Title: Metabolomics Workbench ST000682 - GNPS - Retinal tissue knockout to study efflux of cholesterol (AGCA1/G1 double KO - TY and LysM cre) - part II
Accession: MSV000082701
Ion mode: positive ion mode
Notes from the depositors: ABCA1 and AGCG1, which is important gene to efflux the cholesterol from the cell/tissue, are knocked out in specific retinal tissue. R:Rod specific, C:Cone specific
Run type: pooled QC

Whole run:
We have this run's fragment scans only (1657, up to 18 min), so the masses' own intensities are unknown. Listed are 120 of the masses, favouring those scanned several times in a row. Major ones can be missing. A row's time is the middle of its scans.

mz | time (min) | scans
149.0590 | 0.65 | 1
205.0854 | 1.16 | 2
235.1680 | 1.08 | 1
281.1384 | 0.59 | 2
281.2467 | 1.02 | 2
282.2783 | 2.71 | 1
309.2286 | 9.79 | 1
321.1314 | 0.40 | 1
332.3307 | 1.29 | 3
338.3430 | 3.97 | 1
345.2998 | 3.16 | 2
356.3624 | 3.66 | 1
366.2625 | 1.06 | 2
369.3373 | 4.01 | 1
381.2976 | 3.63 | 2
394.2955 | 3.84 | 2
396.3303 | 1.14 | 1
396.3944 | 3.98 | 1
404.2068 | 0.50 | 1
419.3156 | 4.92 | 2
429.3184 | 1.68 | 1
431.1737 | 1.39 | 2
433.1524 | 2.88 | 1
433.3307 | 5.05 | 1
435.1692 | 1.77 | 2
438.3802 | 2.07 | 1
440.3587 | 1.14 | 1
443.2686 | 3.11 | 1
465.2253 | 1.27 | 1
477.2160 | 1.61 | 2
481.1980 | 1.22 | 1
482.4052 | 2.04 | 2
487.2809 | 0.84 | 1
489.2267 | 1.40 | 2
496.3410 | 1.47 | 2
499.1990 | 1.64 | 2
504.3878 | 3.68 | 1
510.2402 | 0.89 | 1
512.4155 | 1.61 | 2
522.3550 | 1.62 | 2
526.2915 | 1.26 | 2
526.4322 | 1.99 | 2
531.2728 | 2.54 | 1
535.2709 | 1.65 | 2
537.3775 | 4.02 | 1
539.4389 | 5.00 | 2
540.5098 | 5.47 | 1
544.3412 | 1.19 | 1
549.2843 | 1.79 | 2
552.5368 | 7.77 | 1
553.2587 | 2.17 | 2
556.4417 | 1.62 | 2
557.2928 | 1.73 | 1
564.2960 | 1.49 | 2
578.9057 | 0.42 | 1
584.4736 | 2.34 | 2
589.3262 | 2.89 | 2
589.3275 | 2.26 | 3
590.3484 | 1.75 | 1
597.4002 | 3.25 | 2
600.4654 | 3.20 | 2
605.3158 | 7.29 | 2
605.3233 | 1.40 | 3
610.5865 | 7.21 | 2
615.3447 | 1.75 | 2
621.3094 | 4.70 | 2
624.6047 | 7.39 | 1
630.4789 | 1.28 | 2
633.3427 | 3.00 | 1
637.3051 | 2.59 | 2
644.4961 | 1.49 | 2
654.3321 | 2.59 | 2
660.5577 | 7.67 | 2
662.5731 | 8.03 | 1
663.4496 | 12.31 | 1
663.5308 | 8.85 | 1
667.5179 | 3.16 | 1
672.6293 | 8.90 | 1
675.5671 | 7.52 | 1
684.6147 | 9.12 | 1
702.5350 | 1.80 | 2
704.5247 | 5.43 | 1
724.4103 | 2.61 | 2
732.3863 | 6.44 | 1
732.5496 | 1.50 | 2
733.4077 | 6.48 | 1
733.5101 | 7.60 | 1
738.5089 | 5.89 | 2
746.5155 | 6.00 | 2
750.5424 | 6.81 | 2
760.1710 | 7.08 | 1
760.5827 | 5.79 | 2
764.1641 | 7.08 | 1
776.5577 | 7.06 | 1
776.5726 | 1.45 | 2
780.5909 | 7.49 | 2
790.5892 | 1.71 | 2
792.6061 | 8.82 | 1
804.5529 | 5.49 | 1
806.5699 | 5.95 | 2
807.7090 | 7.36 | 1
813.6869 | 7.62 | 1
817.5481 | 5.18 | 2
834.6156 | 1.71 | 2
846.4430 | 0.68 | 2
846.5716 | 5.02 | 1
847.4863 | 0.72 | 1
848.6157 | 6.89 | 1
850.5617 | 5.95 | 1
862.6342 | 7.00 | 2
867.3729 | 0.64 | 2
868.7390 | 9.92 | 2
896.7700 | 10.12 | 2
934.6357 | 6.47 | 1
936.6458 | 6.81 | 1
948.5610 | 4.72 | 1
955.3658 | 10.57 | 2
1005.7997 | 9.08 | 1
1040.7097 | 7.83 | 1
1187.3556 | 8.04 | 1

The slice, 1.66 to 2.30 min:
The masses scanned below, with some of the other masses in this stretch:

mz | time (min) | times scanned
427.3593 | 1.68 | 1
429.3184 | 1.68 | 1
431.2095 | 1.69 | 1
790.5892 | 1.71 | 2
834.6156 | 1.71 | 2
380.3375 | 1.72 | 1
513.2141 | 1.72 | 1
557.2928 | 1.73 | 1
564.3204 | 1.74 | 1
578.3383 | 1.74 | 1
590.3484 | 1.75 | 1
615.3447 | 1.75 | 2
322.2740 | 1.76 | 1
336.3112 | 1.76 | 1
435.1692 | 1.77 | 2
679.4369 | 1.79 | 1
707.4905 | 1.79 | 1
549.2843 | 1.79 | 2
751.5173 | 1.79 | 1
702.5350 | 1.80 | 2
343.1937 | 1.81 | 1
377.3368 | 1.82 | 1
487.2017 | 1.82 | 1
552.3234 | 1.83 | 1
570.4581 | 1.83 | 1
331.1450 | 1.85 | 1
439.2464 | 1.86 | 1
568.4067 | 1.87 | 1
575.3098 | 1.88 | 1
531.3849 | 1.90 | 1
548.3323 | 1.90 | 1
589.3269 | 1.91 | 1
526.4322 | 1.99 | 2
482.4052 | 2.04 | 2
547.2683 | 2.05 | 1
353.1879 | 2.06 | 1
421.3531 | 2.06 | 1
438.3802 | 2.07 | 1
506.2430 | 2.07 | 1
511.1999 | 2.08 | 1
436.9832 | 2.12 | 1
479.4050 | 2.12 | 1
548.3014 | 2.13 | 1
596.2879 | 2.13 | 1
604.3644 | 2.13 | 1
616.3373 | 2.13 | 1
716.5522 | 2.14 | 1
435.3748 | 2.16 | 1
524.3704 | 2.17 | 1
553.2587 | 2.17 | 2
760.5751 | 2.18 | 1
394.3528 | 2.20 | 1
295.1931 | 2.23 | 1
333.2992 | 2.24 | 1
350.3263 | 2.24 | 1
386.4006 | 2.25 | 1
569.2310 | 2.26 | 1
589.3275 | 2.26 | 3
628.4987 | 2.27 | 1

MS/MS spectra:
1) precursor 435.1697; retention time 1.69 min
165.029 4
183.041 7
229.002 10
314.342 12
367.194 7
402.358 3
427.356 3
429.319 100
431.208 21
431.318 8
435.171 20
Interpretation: Ion formula probably C19H33O7P2+. This scan alone may not settle the call. Much of the strong signal is not assigned to this ion.

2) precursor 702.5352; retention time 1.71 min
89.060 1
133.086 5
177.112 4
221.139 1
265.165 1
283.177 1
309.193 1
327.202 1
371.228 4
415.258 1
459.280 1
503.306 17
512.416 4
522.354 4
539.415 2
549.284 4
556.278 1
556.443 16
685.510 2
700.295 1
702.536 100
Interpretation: Ion formula probably C35H76NO12+.
Possible structures for C35H72O12 [M+NH4]+ (probability):
- CCCCCCCCCCCCCOCCOCCOCCOCCOCCOCCOCCOCCOCCOCCOCCO: 0.39
- something else: 0.61
Annotated peaks:
- m/z 702.536 C35H76NO12+ (precursor)
- m/z 685.510 C35H73O12+ loss of NH3
- m/z 539.415 C28H59O9+
- m/z 503.306 C22H47O12+
- m/z 459.280 C20H43O11+
- m/z 371.228 C16H35O9+
- m/z 327.202 C14H31O8+
- m/z 221.139 C10H21O5+
- m/z 177.112 C8H17O4+
- m/z 133.086 C6H13O3+
- m/z 89.060 C4H9O2+

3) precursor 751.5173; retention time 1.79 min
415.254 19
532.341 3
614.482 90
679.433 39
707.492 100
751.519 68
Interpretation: Ion formula probably C37H76NaO13+. This ion alone may not settle the call.

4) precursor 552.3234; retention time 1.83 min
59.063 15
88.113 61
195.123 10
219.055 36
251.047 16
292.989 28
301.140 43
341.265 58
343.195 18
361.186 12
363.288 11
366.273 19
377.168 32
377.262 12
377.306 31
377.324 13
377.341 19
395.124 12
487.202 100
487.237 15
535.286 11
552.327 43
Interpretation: Fragments with one fitting formula: 88.113 C5H14N+.

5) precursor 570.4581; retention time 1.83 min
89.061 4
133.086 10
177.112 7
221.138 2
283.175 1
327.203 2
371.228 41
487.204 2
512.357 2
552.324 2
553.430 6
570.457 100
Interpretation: Ion C29H64NO9+, likely [M+NH4]+ of C29H60O9; structure open. Class: Organooxygen compounds.
Possible structures for C29H60O9 [M+NH4]+ (probability):
- CCCCCCCCCCCC(C)OCCOCCOCCOCCOCCOCCOCCOCCO: 0.23
- CCCCCCCCCCCCCOCCOCCOCCOCCOCCOCCOCCOCCO: 0.06
- CCCCCCC(CCCCCC)OCCOCCOCCOCCOCCOCCOCCOCCO (in silico): 0.03
- something else: 0.68
Annotated peaks:
- m/z 570.457 C29H64NO9+ (precursor)
- m/z 553.430 C29H61O9+ loss of NH3
- m/z 371.228 C16H35O9+
- m/z 327.203 C14H31O8+
- m/z 221.138 C10H21O5+
- m/z 177.112 C8H17O4+
- m/z 133.086 C6H13O3+
- m/z 89.061 C4H9O2+

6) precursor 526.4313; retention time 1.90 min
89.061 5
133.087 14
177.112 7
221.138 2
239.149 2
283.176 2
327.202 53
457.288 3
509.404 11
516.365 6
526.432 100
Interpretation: Ion C27H60NO8+, likely [M+NH4]+ of C27H56O8; structure open. Class: Organooxygen compounds.
Annotated peaks:
- m/z 526.432 C27H60NO8+ (precursor)
- m/z 509.404 C27H57O8+ loss of NH3
- m/z 327.202 C14H31O8+
- m/z 283.176 C12H27O7+

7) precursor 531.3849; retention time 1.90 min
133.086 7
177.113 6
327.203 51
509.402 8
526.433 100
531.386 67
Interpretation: The ion is C27H56NaO8+. This ion alone may not settle the call.

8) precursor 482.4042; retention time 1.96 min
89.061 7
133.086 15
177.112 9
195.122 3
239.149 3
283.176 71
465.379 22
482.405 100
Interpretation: Ion C25H56NO7+, likely [M+NH4]+ of C25H52O7; structure open. Class: Organooxygen compounds.
Possible structures for C25H52O7 [M+NH4]+ (probability):
- CCCCCCCCCCCCCOCCOCCOCCOCCOCCOCCO: 0.22
- CCCCCCCCCCCC(C)OCCOCCOCCOCCOCCOCCO (in silico): 0.10
- something else: 0.68
Annotated peaks:
- m/z 482.405 C25H56NO7+ (precursor)
- m/z 465.379 C25H53O7+ loss of NH3
- m/z 283.176 C12H27O7+

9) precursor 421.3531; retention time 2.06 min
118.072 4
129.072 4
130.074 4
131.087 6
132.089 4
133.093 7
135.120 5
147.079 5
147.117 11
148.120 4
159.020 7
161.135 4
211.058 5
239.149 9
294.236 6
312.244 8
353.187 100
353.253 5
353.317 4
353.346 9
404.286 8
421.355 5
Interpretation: Ion formula probably C23H49O6+. This scan alone may not settle the call. Much of the strong signal is not assigned to this ion.

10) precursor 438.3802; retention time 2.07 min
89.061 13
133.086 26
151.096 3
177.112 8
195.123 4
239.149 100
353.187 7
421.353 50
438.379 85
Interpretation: Ion C23H52NO6+, likely [M+NH4]+ of C23H48O6; structure open. Class: Organooxygen compounds.
Possible structures for C23H48O6 [M+NH4]+ (probability):
- 2-[2-[2-[2-(2-tridecoxyethoxy)ethoxy]ethoxy]ethoxy]ethanol, CCCCCCCCCCCCCOCCOCCOCCOCCOCCO: 0.20
- CCCCCCCCCCCC(C)OCCOCCOCCOCCOCCO (in silico): 0.08
- CC(C)CC(C)CCCC(C)CCOCCOCCOCCOCCOCCO: 0.03
- something else: 0.69
Annotated peaks:
- m/z 438.379 C23H52NO6+ (precursor)
- m/z 421.353 C23H49O6+ loss of NH3
- m/z 239.149 C10H23O6+

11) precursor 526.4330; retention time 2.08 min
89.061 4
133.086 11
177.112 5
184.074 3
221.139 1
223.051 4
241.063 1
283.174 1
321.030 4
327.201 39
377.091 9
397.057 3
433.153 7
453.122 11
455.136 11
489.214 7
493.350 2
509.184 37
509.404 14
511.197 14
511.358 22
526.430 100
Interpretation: Ion C27H60NO8+, likely [M+NH4]+ of C27H56O8; structure open.

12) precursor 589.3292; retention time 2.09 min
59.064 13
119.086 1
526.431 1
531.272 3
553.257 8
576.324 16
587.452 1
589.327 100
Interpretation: Ion formula probably C35H45N2O6+. This ion alone may not settle the call.

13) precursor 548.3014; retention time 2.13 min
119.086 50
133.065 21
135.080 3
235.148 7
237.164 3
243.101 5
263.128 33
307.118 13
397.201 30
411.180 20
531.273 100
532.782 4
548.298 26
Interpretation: Ion C33H42NO6+, likely [M+NH4]+ of C33H38O6; structure open.
Annotated peaks:
- m/z 548.298 C33H42NO6+ (precursor)
- m/z 531.273 C33H39O6+ loss of NH3
- m/z 411.180 C24H27O6+
- m/z 397.201 C24H29O5+
- m/z 307.118 C16H19O6+
- m/z 263.128 C15H19O4+
- m/z 243.101 C15H15O3+
- m/z 235.148 C18H19+
- m/z 133.065 C9H9O+
- m/z 119.086 C9H11+

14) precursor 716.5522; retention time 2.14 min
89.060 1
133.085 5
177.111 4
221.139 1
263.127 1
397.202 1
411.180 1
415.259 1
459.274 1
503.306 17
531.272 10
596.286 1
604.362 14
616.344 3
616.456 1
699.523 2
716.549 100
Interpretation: Ion C36H78NO12+, likely [M+NH4]+ of C36H74O12; structure open.

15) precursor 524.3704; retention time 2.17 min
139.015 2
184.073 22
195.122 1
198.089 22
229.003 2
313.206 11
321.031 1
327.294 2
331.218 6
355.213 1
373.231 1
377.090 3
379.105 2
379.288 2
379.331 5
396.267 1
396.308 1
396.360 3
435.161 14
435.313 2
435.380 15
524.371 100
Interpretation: Ion formula probably C26H55NO7P+.

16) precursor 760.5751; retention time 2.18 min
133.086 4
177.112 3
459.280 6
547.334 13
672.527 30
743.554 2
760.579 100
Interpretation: Ion formula probably C38H82NO13+. This scan alone may not settle the call.

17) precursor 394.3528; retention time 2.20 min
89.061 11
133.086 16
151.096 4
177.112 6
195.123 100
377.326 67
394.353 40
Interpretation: Ion C21H48NO5+, likely [M+NH4]+ of C21H44O5; structure open. Class: Organooxygen compounds.
Possible structures for C21H44O5 [M+NH4]+ (probability):
- 2-[2-[2-(2-tridecoxyethoxy)ethoxy]ethoxy]ethanol, CCCCCCCCCCCCCOCCOCCOCCOCCO: 0.26
- 2-[2-[2-[2-(11-methyldodecoxy)ethoxy]ethoxy]ethoxy]ethanol, CC(C)CCCCCCCCCCOCCOCCOCCOCCO: 0.03
- something else: 0.71
Annotated peaks:
- m/z 394.353 C21H48NO5+ (precursor)
- m/z 377.326 C21H45O5+ loss of NH3
- m/z 195.123 C8H19O5+
- m/z 151.096 C6H15O4+

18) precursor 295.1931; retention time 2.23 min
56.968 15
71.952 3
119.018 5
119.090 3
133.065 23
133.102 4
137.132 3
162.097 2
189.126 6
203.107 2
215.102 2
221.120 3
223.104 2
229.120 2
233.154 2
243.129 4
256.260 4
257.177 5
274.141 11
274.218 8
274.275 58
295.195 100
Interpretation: Fragments with one fitting formula: 137.132 C10H17+, 133.102 C10H13+.

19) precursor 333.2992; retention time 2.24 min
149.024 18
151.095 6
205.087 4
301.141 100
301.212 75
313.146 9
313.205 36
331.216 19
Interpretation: Ion formula probably C19H41O4+. This scan alone may not settle the call. Much of the strong signal is not assigned to this ion.

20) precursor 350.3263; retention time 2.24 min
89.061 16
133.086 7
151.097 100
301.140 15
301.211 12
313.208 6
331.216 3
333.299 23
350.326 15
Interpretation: Ion C19H44NO4+, likely [M+NH4]+ of C19H40O4; structure open. Class: Organooxygen compounds.
Possible structures for C19H40O4 [M+NH4]+ (probability):
- 2-[2-(2-tridecoxyethoxy)ethoxy]ethanol, CCCCCCCCCCCCCOCCOCCOCCO: 0.50
- something else: 0.50
Annotated peaks:
- m/z 350.326 C19H44NO4+ (precursor)
- m/z 333.299 C19H41O4+ loss of NH3
- m/z 151.097 C6H15O4+

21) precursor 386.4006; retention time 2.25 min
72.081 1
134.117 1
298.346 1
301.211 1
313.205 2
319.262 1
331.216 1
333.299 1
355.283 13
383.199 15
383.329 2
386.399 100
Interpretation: Ion formula probably C24H52NO2+. May be an in-source fragment.

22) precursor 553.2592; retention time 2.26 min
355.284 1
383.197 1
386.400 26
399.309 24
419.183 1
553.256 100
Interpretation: Elutes with scan 13, and together they fit one molecule, C33H38O6, as [M+NH4]+ there and [M+Na]+ here. So this ion is probably C33H38NaO6+.

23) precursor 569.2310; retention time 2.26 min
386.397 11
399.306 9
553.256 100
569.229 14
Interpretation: Ion formula probably C33H38KO6+. This ion alone may not settle the call. Much of the strong signal is not assigned to this ion.

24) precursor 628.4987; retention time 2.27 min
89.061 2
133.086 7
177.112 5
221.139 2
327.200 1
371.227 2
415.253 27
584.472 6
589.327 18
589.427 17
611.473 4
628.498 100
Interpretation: Tentatively CCCCCCCCCCCCCCOCCOCCOCCOCCOCCOCCOCCOCCOCCO or a related isomer (C32H66O10, [M+NH4]+). Class: Organooxygen compounds.
Possible structures for C32H66O10 [M+NH4]+ (probability):
- CCCCCCCCCCCCCCOCCOCCOCCOCCOCCOCCOCCOCCOCCO: 0.36
- CCCCCCCCCCCCC(C)OCCOCCOCCOCCOCCOCCOCCOCCOCCO (in silico): 0.04
- something else: 0.60
Annotated peaks:
- m/z 628.498 C32H70NO10+ (precursor)
- m/z 611.473 C32H67O10+ loss of NH3
- m/z 415.253 C18H39O10+
- m/z 371.227 C16H35O9+
- m/z 221.139 C10H21O5+
- m/z 177.112 C8H17O4+
- m/z 133.086 C6H13O3+
- m/z 89.061 C4H9O2+

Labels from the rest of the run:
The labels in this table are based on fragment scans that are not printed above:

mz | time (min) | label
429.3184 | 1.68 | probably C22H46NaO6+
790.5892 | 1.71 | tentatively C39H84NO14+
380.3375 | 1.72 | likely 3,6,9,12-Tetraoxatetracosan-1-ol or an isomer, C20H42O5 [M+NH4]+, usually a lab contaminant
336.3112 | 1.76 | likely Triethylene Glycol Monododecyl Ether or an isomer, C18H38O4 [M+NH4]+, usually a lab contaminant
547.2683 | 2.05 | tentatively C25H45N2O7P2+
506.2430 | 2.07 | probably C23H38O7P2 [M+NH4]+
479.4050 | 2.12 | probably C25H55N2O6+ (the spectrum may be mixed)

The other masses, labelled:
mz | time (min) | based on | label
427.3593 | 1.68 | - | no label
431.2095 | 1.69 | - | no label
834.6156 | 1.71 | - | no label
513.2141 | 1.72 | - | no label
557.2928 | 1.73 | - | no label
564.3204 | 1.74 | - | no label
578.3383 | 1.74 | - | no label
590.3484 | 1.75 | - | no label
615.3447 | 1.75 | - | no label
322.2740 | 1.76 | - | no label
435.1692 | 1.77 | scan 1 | tentatively C19H33O7P2+ (the spectrum may be mixed)
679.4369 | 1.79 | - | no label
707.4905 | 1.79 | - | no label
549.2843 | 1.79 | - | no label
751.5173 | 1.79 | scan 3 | tentatively C37H76NaO13+
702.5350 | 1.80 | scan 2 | tentatively C35H76NO12+
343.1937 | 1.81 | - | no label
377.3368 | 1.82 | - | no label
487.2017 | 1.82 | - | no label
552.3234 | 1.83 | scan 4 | no label
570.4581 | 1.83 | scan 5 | probably C29H60O9 [M+NH4]+, in a PEG-type series, so probably a contaminant
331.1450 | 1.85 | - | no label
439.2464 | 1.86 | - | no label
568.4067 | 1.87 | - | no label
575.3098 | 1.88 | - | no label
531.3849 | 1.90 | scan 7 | probably C27H56NaO8+
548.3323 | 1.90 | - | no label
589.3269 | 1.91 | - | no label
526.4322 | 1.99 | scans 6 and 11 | probably C27H56O8 [M+NH4]+, in a PEG-type series, so probably a contaminant
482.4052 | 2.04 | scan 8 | probably C25H52O7 [M+NH4]+, in a PEG-type series, so probably a contaminant
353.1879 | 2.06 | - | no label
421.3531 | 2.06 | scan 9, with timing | probably [M+H]+ of the molecule that gives 438.3802 (C23H48O6), in a PEG-type series, so probably a contaminant
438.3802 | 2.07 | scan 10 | probably C23H48O6 [M+NH4]+, in a PEG-type series, so probably a contaminant
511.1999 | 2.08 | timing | probably [M+Na]+ of the molecule that gives 506.2430 (C23H38O7P2)
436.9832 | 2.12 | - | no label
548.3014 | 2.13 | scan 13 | probably C33H38O6 [M+NH4]+
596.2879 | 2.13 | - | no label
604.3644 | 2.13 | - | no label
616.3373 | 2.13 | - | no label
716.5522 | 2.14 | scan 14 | probably C36H74O12 [M+NH4]+
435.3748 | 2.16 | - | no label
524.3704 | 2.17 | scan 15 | tentatively C26H55NO7P+
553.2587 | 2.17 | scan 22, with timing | probably [M+Na]+ of the molecule that gives 548.3014 (C33H38O6)
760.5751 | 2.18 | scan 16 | tentatively C38H82NO13+
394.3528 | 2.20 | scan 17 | probably C21H44O5 [M+NH4]+, in a PEG-type series, so probably a contaminant
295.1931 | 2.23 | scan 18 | no label
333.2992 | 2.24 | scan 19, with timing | probably [M+H]+ of the molecule that gives 350.3263 (C19H40O4), in a PEG-type series, so probably a contaminant
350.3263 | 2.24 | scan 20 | probably C19H40O4 [M+NH4]+, in a PEG-type series, so probably a contaminant
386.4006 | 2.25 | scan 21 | tentatively C24H52NO2+
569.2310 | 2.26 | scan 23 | tentatively C33H38KO6+ (the spectrum may be mixed)
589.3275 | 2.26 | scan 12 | tentatively C35H45N2O6+
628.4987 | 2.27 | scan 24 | tentatively CCCCCCCCCCCCCCOCCOCCOCCOCCOCCOCCOCCOCCOCCO or an isomer, C32H66O10 [M+NH4]+, usually a lab contaminant

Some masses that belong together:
- At 2.07 min, 2 masses probably come from one molecule, C23H48O6, in a PEG-type series, so probably a contaminant: 438.3802 [M+NH4]+ and 421.3531 [M+H]+.
- At 2.07 min, 2 masses probably come from one molecule, C23H38O7P2: 506.2430 [M+NH4]+ and 511.1999 [M+Na]+.
- At 2.13 min, 2 masses probably come from one molecule, C33H38O6: 548.3014 [M+NH4]+ and 553.2587 [M+Na]+.
- At 2.24 min, 2 masses probably come from one molecule, C19H40O4, in a PEG-type series, so probably a contaminant: 350.3263 [M+NH4]+ and 333.2992 [M+H]+.